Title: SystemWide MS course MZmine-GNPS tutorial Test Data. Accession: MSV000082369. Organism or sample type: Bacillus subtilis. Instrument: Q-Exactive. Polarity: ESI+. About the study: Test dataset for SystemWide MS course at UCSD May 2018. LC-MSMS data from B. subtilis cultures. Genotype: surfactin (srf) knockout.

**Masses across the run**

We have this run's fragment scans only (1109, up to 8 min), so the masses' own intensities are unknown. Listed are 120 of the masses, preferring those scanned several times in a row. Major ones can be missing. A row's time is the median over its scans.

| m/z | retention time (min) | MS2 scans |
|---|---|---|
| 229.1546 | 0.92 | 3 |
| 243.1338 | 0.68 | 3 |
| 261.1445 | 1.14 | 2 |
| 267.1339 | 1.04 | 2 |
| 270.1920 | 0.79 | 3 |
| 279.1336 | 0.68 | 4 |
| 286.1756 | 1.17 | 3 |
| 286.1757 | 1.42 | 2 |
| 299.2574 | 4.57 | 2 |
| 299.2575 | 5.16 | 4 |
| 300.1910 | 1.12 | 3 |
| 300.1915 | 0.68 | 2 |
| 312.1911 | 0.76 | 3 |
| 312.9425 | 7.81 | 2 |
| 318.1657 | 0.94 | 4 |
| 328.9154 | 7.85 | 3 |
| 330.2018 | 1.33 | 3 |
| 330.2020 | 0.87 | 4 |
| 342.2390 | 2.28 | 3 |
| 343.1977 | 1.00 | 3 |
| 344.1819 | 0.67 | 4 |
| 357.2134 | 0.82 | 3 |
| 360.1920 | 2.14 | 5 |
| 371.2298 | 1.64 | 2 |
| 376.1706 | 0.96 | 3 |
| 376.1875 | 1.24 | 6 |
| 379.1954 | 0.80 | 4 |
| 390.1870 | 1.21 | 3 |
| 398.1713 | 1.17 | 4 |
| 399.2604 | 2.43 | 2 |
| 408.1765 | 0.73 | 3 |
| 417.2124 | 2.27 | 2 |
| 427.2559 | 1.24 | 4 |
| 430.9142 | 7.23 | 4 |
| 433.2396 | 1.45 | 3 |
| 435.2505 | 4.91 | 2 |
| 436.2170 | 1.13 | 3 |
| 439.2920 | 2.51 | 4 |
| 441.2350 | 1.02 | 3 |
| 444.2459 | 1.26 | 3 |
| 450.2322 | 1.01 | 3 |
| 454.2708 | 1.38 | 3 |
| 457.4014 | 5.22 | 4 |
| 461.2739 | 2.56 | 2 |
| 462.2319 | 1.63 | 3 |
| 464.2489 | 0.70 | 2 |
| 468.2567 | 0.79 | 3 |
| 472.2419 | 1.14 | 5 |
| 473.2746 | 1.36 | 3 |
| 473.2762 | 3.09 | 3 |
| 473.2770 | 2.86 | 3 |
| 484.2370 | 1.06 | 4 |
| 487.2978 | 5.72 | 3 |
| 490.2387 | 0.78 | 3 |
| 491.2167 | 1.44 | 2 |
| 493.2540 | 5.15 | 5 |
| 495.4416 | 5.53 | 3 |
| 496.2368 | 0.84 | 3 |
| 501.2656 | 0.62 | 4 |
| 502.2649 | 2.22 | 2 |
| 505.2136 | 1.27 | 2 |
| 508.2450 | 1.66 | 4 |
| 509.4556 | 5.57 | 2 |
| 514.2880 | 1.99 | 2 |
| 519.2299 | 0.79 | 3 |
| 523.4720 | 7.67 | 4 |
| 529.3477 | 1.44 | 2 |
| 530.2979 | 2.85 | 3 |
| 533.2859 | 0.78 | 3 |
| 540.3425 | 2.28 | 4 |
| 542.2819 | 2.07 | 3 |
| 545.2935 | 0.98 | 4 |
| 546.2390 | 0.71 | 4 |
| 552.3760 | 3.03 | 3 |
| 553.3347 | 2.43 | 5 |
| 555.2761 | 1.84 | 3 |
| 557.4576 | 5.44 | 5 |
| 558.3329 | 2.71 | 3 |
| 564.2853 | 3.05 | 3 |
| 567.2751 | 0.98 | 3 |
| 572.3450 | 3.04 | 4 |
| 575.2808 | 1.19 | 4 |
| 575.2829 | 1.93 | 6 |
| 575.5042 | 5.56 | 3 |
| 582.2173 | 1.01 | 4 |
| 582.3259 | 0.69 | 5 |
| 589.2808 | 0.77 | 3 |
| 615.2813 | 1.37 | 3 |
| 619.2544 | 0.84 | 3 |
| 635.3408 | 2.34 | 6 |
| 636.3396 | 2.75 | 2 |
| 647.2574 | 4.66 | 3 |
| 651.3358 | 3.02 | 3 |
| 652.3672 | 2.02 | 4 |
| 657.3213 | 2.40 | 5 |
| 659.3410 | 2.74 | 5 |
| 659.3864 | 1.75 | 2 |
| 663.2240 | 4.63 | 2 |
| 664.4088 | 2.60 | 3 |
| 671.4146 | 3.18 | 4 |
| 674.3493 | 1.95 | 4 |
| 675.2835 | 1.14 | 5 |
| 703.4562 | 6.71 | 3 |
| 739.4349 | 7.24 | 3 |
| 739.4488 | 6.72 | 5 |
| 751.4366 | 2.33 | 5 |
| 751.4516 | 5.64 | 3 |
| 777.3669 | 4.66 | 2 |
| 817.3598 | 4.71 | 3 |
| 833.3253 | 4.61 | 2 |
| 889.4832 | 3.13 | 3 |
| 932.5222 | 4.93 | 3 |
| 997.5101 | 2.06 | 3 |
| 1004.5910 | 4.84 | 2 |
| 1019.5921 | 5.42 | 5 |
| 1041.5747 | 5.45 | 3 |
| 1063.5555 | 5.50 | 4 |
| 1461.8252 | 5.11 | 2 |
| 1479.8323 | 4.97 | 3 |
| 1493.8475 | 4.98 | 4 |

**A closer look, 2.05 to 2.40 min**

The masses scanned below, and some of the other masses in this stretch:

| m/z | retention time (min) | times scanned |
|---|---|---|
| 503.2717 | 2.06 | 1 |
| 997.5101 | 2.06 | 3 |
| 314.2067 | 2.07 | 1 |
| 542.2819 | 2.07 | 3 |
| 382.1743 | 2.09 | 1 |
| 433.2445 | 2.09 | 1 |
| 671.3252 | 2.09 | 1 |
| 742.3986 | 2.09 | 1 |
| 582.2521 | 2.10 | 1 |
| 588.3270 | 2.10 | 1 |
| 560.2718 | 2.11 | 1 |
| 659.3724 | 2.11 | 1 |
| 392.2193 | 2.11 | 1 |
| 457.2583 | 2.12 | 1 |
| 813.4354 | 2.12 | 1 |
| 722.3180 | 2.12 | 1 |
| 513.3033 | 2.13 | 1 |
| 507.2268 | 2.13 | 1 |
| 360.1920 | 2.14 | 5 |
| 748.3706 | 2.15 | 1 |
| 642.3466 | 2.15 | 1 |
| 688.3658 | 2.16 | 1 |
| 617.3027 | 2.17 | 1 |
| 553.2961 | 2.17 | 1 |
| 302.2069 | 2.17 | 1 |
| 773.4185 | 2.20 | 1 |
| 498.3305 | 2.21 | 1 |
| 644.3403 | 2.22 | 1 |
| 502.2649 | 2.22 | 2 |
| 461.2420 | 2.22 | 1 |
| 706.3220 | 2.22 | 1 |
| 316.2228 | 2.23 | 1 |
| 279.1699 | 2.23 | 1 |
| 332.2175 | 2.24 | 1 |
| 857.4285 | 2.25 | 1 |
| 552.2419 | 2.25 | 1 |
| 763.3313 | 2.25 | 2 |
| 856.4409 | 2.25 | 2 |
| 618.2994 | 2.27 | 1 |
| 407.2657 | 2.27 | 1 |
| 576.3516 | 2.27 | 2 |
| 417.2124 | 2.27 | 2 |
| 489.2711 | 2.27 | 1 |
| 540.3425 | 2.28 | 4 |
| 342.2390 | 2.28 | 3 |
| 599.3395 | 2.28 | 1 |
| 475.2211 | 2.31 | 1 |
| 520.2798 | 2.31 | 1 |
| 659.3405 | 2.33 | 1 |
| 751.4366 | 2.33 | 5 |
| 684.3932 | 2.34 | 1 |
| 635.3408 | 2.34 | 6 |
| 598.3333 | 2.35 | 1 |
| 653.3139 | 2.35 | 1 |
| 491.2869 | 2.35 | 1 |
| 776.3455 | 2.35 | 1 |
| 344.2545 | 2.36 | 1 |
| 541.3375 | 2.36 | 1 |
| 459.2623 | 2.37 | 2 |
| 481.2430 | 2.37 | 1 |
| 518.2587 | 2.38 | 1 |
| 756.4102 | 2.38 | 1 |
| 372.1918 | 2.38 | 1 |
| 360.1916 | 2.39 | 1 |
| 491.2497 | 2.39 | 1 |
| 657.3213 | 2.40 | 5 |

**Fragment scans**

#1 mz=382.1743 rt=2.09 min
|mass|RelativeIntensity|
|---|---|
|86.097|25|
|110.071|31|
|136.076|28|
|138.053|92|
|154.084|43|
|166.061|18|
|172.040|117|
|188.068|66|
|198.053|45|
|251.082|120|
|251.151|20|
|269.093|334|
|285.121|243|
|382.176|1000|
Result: Tentatively Pro-Phe-Pro, O=C(NC(Cc1ccccc1)C(=O)N1CCCC1C(=O)O)C1CCCN1 or a related isomer (C19H25N3O4, [M+Na]+). This ion alone may not settle the call.
Peak assignments:
m/z 382.176 precursor
m/z 285.121 C14H18N2NaO3+ (C5H7NO lost)
m/z 251.151 C15H20N2Na+
m/z 198.053 C10H9NNaO2+
m/z 188.068 C9H11NNaO2+
m/z 172.040 C10H6NO2+
m/z 166.061 C7H8N3O2+
m/z 154.084 C6H13NNaO2+
m/z 138.053 C5H9NNaO2+
m/z 136.076 C8H10NO+
m/z 110.071 C5H8N3+
m/z 86.097 C5H12N+

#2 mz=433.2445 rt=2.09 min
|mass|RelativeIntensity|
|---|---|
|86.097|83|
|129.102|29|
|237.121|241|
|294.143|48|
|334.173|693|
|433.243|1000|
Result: C20H34N4NaO5+; most likely C20H34N4O5 as [M+Na]+. No structure assigned.
Peak assignments:
m/z 433.243 precursor
m/z 334.173 C15H25N3NaO4+ (C5H9NO lost)
m/z 294.143 C12H21N3NaO4+
m/z 237.121 C10H18N2NaO3+
m/z 129.102 C6H13N2O+
m/z 86.097 C5H12N+

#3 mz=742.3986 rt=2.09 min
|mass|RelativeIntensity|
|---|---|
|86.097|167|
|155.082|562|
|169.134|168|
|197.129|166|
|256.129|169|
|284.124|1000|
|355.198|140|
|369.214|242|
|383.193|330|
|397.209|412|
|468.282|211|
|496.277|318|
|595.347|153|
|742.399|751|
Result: Tentatively CCC(C)C(NC(=O)C(CCC(=O)O)NC(=O)CNC(=O)C1CCCN1C(=O)C(N)C(C)C)C(=O)NC(C(=O)NC(CCC(=O)O)C(=O)O)C(C)C or a related isomer (C33H55N7O12, [M+H]+).
Peak assignments:
m/z 742.399 precursor
m/z 284.124 C12H18N3O5+
m/z 256.129 C11H18N3O4+
m/z 197.129 C10H17N2O2+
m/z 169.134 C9H17N2O+
m/z 155.082 C7H11N2O2+
m/z 86.097 C5H12N+

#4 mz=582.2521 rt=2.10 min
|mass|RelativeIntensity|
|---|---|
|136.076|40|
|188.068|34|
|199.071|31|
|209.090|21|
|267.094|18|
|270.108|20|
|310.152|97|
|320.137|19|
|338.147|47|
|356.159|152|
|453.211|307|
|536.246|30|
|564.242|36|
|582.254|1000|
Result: [M+Na]+ of C27H37N5O8; probably CC(N)C(=O)N1CCCC1C(=O)NC(Cc1ccccc1)C(=O)N1CCCC1C(=O)NC(CCC(=O)O)C(=O)O or a near isomer.
Peak assignments:
m/z 582.254 precursor
m/z 564.242 C27H35N5NaO7+ (H2O lost)
m/z 536.246 C26H35N5NaO6+ (CH2O2 lost)
m/z 453.211 C22H30N4NaO5+
m/z 270.108 C11H16N3O5+
m/z 267.094 C7H15N4O7+
m/z 209.090 C8H14N2NaO3+
m/z 199.071 C8H11N2O4+
m/z 188.068 C9H11NNaO2+
m/z 136.076 C8H10NO+

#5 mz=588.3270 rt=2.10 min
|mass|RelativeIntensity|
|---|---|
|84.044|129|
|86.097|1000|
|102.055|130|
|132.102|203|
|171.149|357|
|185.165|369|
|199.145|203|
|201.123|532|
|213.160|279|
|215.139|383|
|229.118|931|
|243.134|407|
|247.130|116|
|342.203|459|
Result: By mass alone: 102.055 C4H8NO2+, 86.097 C5H12N+, 84.044 C4H6NO+.

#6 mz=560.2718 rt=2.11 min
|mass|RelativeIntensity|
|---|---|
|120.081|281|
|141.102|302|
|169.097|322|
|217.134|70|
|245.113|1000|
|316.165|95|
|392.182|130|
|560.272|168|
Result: Comes out with scan 4, and the two masses fit one molecule, C27H37N5O8, as [M+Na]+ there and [M+H]+ here. [M+H]+ of C27H37N5O8; probably CC(N)C(=O)N1CCCC1C(=O)NC(Cc1ccccc1)C(=O)N1CCCC1C(=O)NC(CCC(=O)O)C(=O)O or a near isomer. Class: Polypeptides.
Peak assignments:
m/z 560.272 precursor
m/z 392.182 C19H26N3O6+
m/z 316.165 C17H22N3O3+
m/z 245.113 C10H17N2O5+
m/z 217.134 C13H17N2O+
m/z 169.097 C8H13N2O2+
m/z 141.102 C7H13N2O+
m/z 120.081 C8H10N+

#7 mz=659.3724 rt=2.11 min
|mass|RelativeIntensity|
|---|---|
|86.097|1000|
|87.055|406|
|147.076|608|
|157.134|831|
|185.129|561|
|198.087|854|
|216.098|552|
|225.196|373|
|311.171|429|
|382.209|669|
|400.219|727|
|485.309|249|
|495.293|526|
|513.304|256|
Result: Ion formula probably C28H51N8O10+. This ion alone may not settle the call.
Peak assignments:
m/z 225.196 C13H25N2O+
m/z 198.087 C8H12N3O3+
m/z 185.129 C9H17N2O2+
m/z 157.134 C8H17N2O+
m/z 147.076 C5H11N2O3+
m/z 87.055 C3H7N2O+
m/z 86.097 C5H12N+

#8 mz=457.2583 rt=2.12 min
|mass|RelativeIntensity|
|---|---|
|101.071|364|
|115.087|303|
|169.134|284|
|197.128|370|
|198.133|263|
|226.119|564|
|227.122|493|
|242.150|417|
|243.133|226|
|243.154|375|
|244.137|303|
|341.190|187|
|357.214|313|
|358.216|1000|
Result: By mass alone: 115.087 C5H11N2O+, 101.071 C4H9N2O+.

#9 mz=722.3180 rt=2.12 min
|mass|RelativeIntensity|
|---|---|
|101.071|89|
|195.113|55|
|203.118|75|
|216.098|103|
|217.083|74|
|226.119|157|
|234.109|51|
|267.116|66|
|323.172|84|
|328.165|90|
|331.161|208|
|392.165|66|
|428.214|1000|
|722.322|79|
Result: Ion formula probably C32H48N7O10S+.
Peak assignments:
m/z 722.322 precursor
m/z 226.119 C10H16N3O3+
m/z 203.118 C12H15N2O+
m/z 195.113 C10H15N2O2+
m/z 101.071 C4H9N2O+
Possible structures for C32H47N7O10S [M+H]+ (probability):
CS(=O)CCC(N)C(=O)NC(Cc1ccccc1)C(=O)N1CCCC1C(=O)N1CCCC1C(=O)NC(CCC(N)=O)C(=O)NC(CO)C(=O)O (in silico), p=10%
something else, p=90%

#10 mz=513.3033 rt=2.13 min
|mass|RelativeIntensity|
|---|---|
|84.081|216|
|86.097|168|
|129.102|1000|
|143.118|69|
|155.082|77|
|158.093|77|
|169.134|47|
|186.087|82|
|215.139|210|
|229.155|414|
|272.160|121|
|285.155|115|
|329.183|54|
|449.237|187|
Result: By mass alone: 86.097 C5H12N+, 84.081 C5H10N+.

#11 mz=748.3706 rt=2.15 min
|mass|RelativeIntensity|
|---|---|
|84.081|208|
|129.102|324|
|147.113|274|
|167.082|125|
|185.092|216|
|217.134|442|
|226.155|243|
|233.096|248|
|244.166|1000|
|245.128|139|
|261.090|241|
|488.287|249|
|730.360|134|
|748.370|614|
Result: [M+H]+ of C35H53N7O9S; probably CSCCC(NC(=O)C(N)CCC(=O)O)C(=O)N1CCCC1C(=O)NC(Cc1ccccc1)C(=O)N1CCCC1C(=O)NC(CCCCN)C(=O)O or a near isomer. Class: Polypeptides.
Peak assignments:
m/z 748.370 precursor
m/z 730.360 C35H52N7O8S+ (H2O lost)
m/z 245.128 C14H17N2O2+
m/z 244.166 C11H22N3O3+
m/z 226.155 C11H20N3O2+
m/z 217.134 C13H17N2O+
m/z 185.092 C8H13N2O3+
m/z 167.082 C8H11N2O2+
m/z 147.113 C6H15N2O2+
m/z 129.102 C6H13N2O+
m/z 84.081 C5H10N+

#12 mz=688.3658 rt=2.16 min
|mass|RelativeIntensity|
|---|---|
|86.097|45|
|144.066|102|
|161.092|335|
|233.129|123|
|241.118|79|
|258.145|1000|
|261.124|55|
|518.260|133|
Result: By mass alone: 161.092 C6H13N2O3+, 144.066 C6H10NO3+.

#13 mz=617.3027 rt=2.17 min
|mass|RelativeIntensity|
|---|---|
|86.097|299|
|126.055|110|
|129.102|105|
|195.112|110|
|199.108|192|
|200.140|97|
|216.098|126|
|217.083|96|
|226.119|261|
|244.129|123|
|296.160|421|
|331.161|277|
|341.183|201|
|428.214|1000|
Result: By mass alone: 129.102 C6H13N2O+, 86.097 C5H12N+.

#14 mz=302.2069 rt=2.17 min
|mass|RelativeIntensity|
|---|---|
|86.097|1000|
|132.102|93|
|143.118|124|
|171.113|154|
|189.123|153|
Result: C14H28N3O4+; most likely C14H27N3O4 as [M+H]+. No structure assigned. Class: Carboxylic acids and derivatives.
Peak assignments:
m/z 189.123 C8H17N2O3+
m/z 171.113 C8H15N2O2+
m/z 143.118 C7H15N2O+
m/z 132.102 C6H14NO2+
m/z 86.097 C5H12N+
Possible structures for C14H27N3O4 [M+H]+ (probability):
CC(C)CC(N)C(=O)NCC(=O)NC(CC(C)C)C(=O)O, p=40%
Ile-Gly-Leu, CCC(C)C(N)C(=O)NCC(=O)NC(CC(C)C)C(=O)O, p=5%
Ile-Gly-Ile, CCC(C)C(N)C(=O)NCC(=O)NC(C(=O)O)C(C)CC, p=5%
Leu-Gly-Ile, CCC(C)C(NC(=O)CNC(=O)C(N)CC(C)C)C(=O)O, p=4%
something else, p=46%

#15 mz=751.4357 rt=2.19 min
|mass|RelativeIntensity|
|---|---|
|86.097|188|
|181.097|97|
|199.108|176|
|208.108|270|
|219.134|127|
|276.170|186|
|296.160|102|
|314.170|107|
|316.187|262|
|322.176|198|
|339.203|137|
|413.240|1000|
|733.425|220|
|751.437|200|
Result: Neutral losses: H2O to 733.425. By mass alone: 86.097 C5H12N+.

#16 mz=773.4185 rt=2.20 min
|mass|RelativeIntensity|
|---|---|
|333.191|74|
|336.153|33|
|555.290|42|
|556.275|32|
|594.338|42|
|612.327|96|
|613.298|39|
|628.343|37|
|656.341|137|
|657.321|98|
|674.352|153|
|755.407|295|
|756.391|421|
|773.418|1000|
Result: Neutral losses: NH3 to 756.391, H2O to 755.407.

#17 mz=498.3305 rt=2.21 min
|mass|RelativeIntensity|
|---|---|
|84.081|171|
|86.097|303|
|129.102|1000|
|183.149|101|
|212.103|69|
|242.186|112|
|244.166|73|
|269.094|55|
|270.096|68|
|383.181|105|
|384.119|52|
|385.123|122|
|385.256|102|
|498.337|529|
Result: By mass alone: 86.097 C5H12N+, 84.081 C5H10N+.

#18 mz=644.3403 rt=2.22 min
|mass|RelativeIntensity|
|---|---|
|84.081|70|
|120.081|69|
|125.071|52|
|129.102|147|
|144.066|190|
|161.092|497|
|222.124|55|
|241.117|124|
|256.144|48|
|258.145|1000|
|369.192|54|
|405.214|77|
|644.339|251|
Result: By mass alone: 161.092 C6H13N2O3+, 144.066 C6H10NO3+, 120.081 C8H10N+, 84.081 C5H10N+.

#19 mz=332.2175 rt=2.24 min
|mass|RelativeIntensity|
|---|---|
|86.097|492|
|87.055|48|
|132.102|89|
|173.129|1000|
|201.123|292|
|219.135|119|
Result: C15H30N3O5+; most likely C15H29N3O5 as [M+H]+. No structure assigned.
Peak assignments:
m/z 219.135 C9H19N2O4+
m/z 201.123 C9H17N2O3+
m/z 173.129 C8H17N2O2+
m/z 132.102 C6H14NO2+
m/z 87.055 C3H7N2O+
m/z 86.097 C5H12N+
Possible structures for C15H29N3O5 [M+H]+ (probability):
Ser-Ile-Ile, CCC(C)C(NC(=O)C(NC(=O)C(N)CO)C(C)CC)C(=O)O, p=16%
Ser-Ile-Leu, CCC(C)C(NC(=O)C(N)CO)C(=O)NC(CC(C)C)C(=O)O, p=10%
Ser-Leu-Leu, CC(C)CC(NC(=O)C(CC(C)C)NC(=O)C(N)CO)C(=O)O, p=4%
Ser-Leu-Ile, CCC(C)C(NC(=O)C(CC(C)C)NC(=O)C(N)CO)C(=O)O, p=4%
something else, p=66%

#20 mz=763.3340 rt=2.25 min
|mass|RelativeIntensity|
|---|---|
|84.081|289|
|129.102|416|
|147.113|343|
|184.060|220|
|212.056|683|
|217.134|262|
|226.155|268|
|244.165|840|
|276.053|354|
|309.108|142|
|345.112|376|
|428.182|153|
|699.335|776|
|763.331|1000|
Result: Ion formula probably C35H51N6O11S+.
Peak assignments:
m/z 763.331 precursor
m/z 309.108 C14H17N2O6+
m/z 244.165 C11H22N3O3+
m/z 226.155 C11H20N3O2+
m/z 217.134 C13H17N2O+
m/z 212.056 C9H10NO5+
m/z 184.060 C8H10NO4+
m/z 147.113 C6H15N2O2+
m/z 129.102 C6H13N2O+
m/z 84.081 C5H10N+

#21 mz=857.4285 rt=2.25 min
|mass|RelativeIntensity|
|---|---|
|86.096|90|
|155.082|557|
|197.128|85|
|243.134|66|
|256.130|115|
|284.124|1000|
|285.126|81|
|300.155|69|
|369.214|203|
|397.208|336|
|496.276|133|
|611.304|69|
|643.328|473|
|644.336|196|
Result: By mass alone: 86.096 C5H12N+.

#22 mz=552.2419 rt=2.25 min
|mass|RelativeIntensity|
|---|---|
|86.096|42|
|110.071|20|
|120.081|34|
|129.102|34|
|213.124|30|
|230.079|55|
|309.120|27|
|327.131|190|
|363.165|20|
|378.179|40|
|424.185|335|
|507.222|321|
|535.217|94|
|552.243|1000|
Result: Neutral losses: NH3 to 535.217, CH3NO to 507.222. By mass alone: 120.081 C8H10N+, 86.096 C5H12N+.

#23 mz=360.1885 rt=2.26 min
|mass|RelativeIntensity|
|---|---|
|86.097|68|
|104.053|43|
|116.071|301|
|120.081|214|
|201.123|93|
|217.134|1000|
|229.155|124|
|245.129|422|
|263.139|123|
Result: Appears at about the same time as scan 1, and the two masses fit one molecule, C19H25N3O4, as [M+Na]+ there and [M+H]+ here. From this scan alone: By mass alone: 120.081 C8H10N+, 116.071 C5H10NO2+, 86.097 C5H12N+.

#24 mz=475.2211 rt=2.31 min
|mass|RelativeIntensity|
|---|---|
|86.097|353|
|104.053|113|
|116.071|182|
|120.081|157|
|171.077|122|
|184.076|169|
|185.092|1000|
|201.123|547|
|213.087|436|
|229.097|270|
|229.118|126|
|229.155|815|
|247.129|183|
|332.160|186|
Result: Ion formula probably C20H35N4O7S+. The call may need more than this one scan.
Peak assignments:
m/z 332.160 C17H22N3O4+
m/z 247.129 C10H19N2O5+
m/z 229.155 C11H21N2O3+
m/z 229.118 C10H17N2O4+
m/z 213.087 C9H13N2O4+
m/z 201.123 C9H17N2O3+
m/z 185.092 C8H13N2O3+
m/z 171.077 C7H11N2O3+
m/z 120.081 C8H10N+
m/z 116.071 C5H10NO2+
m/z 104.053 C4H10NS+
m/z 86.097 C5H12N+

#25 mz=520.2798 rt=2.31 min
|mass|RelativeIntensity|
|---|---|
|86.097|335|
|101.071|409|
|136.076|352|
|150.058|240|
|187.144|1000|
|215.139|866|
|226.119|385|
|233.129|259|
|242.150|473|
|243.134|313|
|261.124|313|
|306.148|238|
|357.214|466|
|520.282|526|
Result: Ion formula probably C22H42N5O7S+.
Peak assignments:
m/z 520.282 precursor
m/z 357.214 C16H29N4O5+
m/z 306.148 C12H24N3O4S+
m/z 261.124 C14H17N2O3+
m/z 243.134 C11H19N2O4+
m/z 242.150 C11H20N3O3+
m/z 233.129 C13H17N2O2+
m/z 226.119 C10H16N3O3+
m/z 215.139 C10H19N2O3+
m/z 187.144 C9H19N2O2+
m/z 150.058 C5H12NO2S+
m/z 136.076 C8H10NO+
m/z 101.071 C4H9N2O+
m/z 86.097 C5H12N+

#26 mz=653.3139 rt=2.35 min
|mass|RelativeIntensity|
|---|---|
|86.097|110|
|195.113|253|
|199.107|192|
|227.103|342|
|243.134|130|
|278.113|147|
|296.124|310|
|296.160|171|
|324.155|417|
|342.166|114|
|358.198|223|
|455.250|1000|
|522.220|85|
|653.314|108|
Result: C29H45N6O11+; most likely C29H44N6O11 as [M+H]+. No structure assigned. This scan alone may not settle the call.
Peak assignments:
m/z 653.314 precursor
m/z 522.220 C23H32N5O9+
m/z 358.198 C16H28N3O6+
m/z 342.166 C15H24N3O6+
m/z 324.155 C15H22N3O5+
m/z 296.160 C14H22N3O4+
m/z 296.124 C13H18N3O5+
m/z 278.113 C13H16N3O4+
m/z 243.134 C11H19N2O4+
m/z 199.107 C9H15N2O3+
m/z 195.113 C10H15N2O2+
m/z 86.097 C5H12N+

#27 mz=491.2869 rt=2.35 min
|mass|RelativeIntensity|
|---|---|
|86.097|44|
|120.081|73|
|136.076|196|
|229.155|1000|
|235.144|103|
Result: Ion formula probably C25H39N4O6+. The call may need more than this one scan.
Peak assignments:
m/z 235.144 C13H19N2O2+
m/z 229.155 C11H21N2O3+
m/z 136.076 C8H10NO+
m/z 120.081 C8H10N+
m/z 86.097 C5H12N+
Possible structures for C25H38N4O6 [M+H]+ (probability):
tyrosyl-l-valyl-l-prolyl-l-leucine, CC(C)CC(NC(=O)C1CCCN1C(=O)C(NC(=O)C(N)Cc1ccc(O)cc1)C(C)C)C(=O)O, p=15%
CCC(C)C(NC(=O)C1CCCN1C(=O)C(NC(=O)C(N)Cc1ccc(O)cc1)C(C)C)C(=O)O (in silico), p=4%
something else, p=81%

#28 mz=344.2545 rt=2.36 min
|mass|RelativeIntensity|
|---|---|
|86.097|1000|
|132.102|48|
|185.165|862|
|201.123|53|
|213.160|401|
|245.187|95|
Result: Tentatively Val-Leu-Ile, CCC(C)C(NC(=O)C(CC(C)C)NC(=O)C(N)C(C)C)C(=O)O or a related isomer (C17H33N3O4, [M+H]+).
Peak assignments:
m/z 245.187 C12H25N2O3+ (C5H9NO lost)
m/z 213.160 C11H21N2O2+
m/z 201.123 C9H17N2O3+
m/z 185.165 C10H21N2O+
m/z 132.102 C6H14NO2+
m/z 86.097 C5H12N+

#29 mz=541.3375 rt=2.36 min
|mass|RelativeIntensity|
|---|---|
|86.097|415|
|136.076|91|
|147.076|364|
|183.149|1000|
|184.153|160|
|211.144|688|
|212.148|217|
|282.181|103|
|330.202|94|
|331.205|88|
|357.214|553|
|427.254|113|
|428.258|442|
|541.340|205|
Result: C25H45N6O7+; most likely C25H44N6O7 as [M+H]+. No structure assigned. Class: Polypeptides.
Peak assignments:
m/z 541.340 precursor
m/z 427.254 C20H35N4O6+
m/z 357.214 C16H29N4O5+
m/z 330.202 C15H28N3O5+
m/z 282.181 C14H24N3O3+
m/z 211.144 C11H19N2O2+
m/z 183.149 C10H19N2O+
m/z 147.076 C5H11N2O3+
m/z 136.076 C8H10NO+
m/z 86.097 C5H12N+

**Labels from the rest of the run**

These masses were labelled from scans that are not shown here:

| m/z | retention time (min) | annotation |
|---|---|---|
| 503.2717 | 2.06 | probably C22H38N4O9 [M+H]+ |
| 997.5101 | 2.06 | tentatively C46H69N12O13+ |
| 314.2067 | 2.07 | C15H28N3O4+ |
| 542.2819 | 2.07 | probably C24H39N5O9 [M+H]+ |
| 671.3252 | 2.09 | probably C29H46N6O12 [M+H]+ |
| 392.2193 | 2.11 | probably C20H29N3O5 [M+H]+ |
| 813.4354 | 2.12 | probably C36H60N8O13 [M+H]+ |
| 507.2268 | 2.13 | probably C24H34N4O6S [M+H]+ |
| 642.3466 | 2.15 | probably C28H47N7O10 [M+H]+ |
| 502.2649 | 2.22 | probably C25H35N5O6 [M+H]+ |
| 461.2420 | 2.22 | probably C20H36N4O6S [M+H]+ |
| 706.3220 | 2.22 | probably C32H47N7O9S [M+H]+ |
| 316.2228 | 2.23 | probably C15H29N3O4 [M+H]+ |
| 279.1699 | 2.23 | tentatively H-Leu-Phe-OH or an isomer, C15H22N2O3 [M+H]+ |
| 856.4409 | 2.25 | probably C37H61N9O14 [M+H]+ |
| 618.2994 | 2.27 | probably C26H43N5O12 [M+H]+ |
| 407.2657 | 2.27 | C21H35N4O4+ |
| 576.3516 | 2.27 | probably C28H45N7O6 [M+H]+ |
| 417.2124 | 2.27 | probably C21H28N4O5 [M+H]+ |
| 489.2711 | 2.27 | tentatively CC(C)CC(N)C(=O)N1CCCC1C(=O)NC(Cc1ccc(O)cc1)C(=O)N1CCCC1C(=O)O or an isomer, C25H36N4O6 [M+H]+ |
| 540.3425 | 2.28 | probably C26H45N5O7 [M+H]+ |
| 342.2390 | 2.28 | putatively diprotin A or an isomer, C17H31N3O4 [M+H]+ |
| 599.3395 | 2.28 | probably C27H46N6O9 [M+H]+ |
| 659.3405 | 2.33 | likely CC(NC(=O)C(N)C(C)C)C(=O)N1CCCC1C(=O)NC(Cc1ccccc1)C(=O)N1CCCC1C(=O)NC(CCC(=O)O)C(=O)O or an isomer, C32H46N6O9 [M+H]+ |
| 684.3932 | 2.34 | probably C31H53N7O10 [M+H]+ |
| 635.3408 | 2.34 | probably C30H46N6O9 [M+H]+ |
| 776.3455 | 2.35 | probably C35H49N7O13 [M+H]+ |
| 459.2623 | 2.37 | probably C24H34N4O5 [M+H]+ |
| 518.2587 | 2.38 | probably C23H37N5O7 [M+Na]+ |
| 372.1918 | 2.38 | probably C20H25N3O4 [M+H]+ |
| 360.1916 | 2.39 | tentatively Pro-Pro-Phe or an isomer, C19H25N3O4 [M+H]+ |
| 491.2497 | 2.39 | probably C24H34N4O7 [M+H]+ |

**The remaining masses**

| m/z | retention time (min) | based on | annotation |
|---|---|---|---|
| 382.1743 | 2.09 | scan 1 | tentatively Pro-Phe-Pro or an isomer, C19H25N3O4 [M+Na]+ |
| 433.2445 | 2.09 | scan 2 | probably C20H34N4O5 [M+Na]+ |
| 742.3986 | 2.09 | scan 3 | tentatively CCC(C)C(NC(=O)C(CCC(=O)O)NC(=O)CNC(=O)C1CCCN1C(=O)C(N)C(C)C)C(=O)NC(C(=O)NC(CCC(=O)O)C(=O)O)C(C)C or an isomer, C33H55N7O12 [M+H]+ |
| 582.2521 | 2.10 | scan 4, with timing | probably [M+Na]+ of the molecule that gives 560.2718 (C27H37N5O8) |
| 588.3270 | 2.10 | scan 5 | unknown |
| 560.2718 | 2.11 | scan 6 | likely CC(N)C(=O)N1CCCC1C(=O)NC(Cc1ccccc1)C(=O)N1CCCC1C(=O)NC(CCC(=O)O)C(=O)O or an isomer, C27H37N5O8 [M+H]+ |
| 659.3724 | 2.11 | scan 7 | tentatively C28H51N8O10+ |
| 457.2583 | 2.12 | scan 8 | unknown |
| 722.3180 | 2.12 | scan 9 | tentatively C32H48N7O10S+ |
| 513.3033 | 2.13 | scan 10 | unknown |
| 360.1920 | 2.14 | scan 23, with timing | probably [M+H]+ of the molecule that gives 382.1743 (tentatively Pro-Phe-Pro or an isomer) |
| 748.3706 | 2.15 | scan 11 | likely CSCCC(NC(=O)C(N)CCC(=O)O)C(=O)N1CCCC1C(=O)NC(Cc1ccccc1)C(=O)N1CCCC1C(=O)NC(CCCCN)C(=O)O or an isomer, C35H53N7O9S [M+H]+ |
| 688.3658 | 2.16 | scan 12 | unknown |
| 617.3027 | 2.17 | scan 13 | unknown |
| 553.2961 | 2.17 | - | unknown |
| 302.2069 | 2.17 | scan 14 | probably C14H27N3O4 [M+H]+ |
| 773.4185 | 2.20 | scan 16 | unknown |
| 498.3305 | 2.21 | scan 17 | unknown |
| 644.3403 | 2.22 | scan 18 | unknown |
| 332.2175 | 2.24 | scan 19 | probably C15H29N3O5 [M+H]+ |
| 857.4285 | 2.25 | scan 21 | unknown |
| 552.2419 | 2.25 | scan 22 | unknown |
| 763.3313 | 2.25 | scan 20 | tentatively C35H51N6O11S+ |
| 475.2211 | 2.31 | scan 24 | tentatively C20H35N4O7S+ |
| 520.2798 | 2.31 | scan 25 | tentatively C22H42N5O7S+ |
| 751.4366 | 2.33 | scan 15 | unknown |
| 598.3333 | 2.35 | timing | probably [M+Na]+ of the molecule that gives 576.3516 (C28H45N7O6) |
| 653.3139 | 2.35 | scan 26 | probably C29H44N6O11 [M+H]+ |
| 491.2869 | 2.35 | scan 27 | tentatively C25H39N4O6+ |
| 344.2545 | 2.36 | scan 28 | tentatively Val-Leu-Ile or an isomer, C17H33N3O4 [M+H]+ |
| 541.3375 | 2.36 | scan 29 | probably C25H44N6O7 [M+H]+ |
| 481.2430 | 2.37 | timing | probably [M+Na]+ of the molecule that gives 459.2623 (C24H34N4O5) |
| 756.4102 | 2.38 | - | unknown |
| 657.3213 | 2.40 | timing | probably [M+Na]+ of the molecule that gives 635.3408 (C30H46N6O9) |

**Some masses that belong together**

- At 2.09 min, 2 masses probably come from one molecule, tentatively Pro-Phe-Pro or an isomer (C19H25N3O4): 382.1743 [M+Na]+ and 360.1920 [M+H]+.
- At 2.11 min, 2 masses probably come from one molecule, likely CC(N)C(=O)N1CCCC1C(=O)NC(Cc1ccccc1)C(=O)N1CCCC1C(=O)NC(CCC(=O)O)C(=O)O or an isomer (C27H37N5O8): 560.2718 [M+H]+ and 582.2521 [M+Na]+.
- At 2.27 min, 2 masses probably come from one molecule, C28H45N7O6: 576.3516 [M+H]+ and 598.3333 [M+Na]+.
- At 2.34 min, 2 masses probably come from one molecule, C30H46N6O9: 635.3408 [M+H]+ and 657.3213 [M+Na]+.
- At 2.37 min, 2 masses probably come from one molecule, C24H34N4O5: 459.2623 [M+H]+ and 481.2430 [M+Na]+.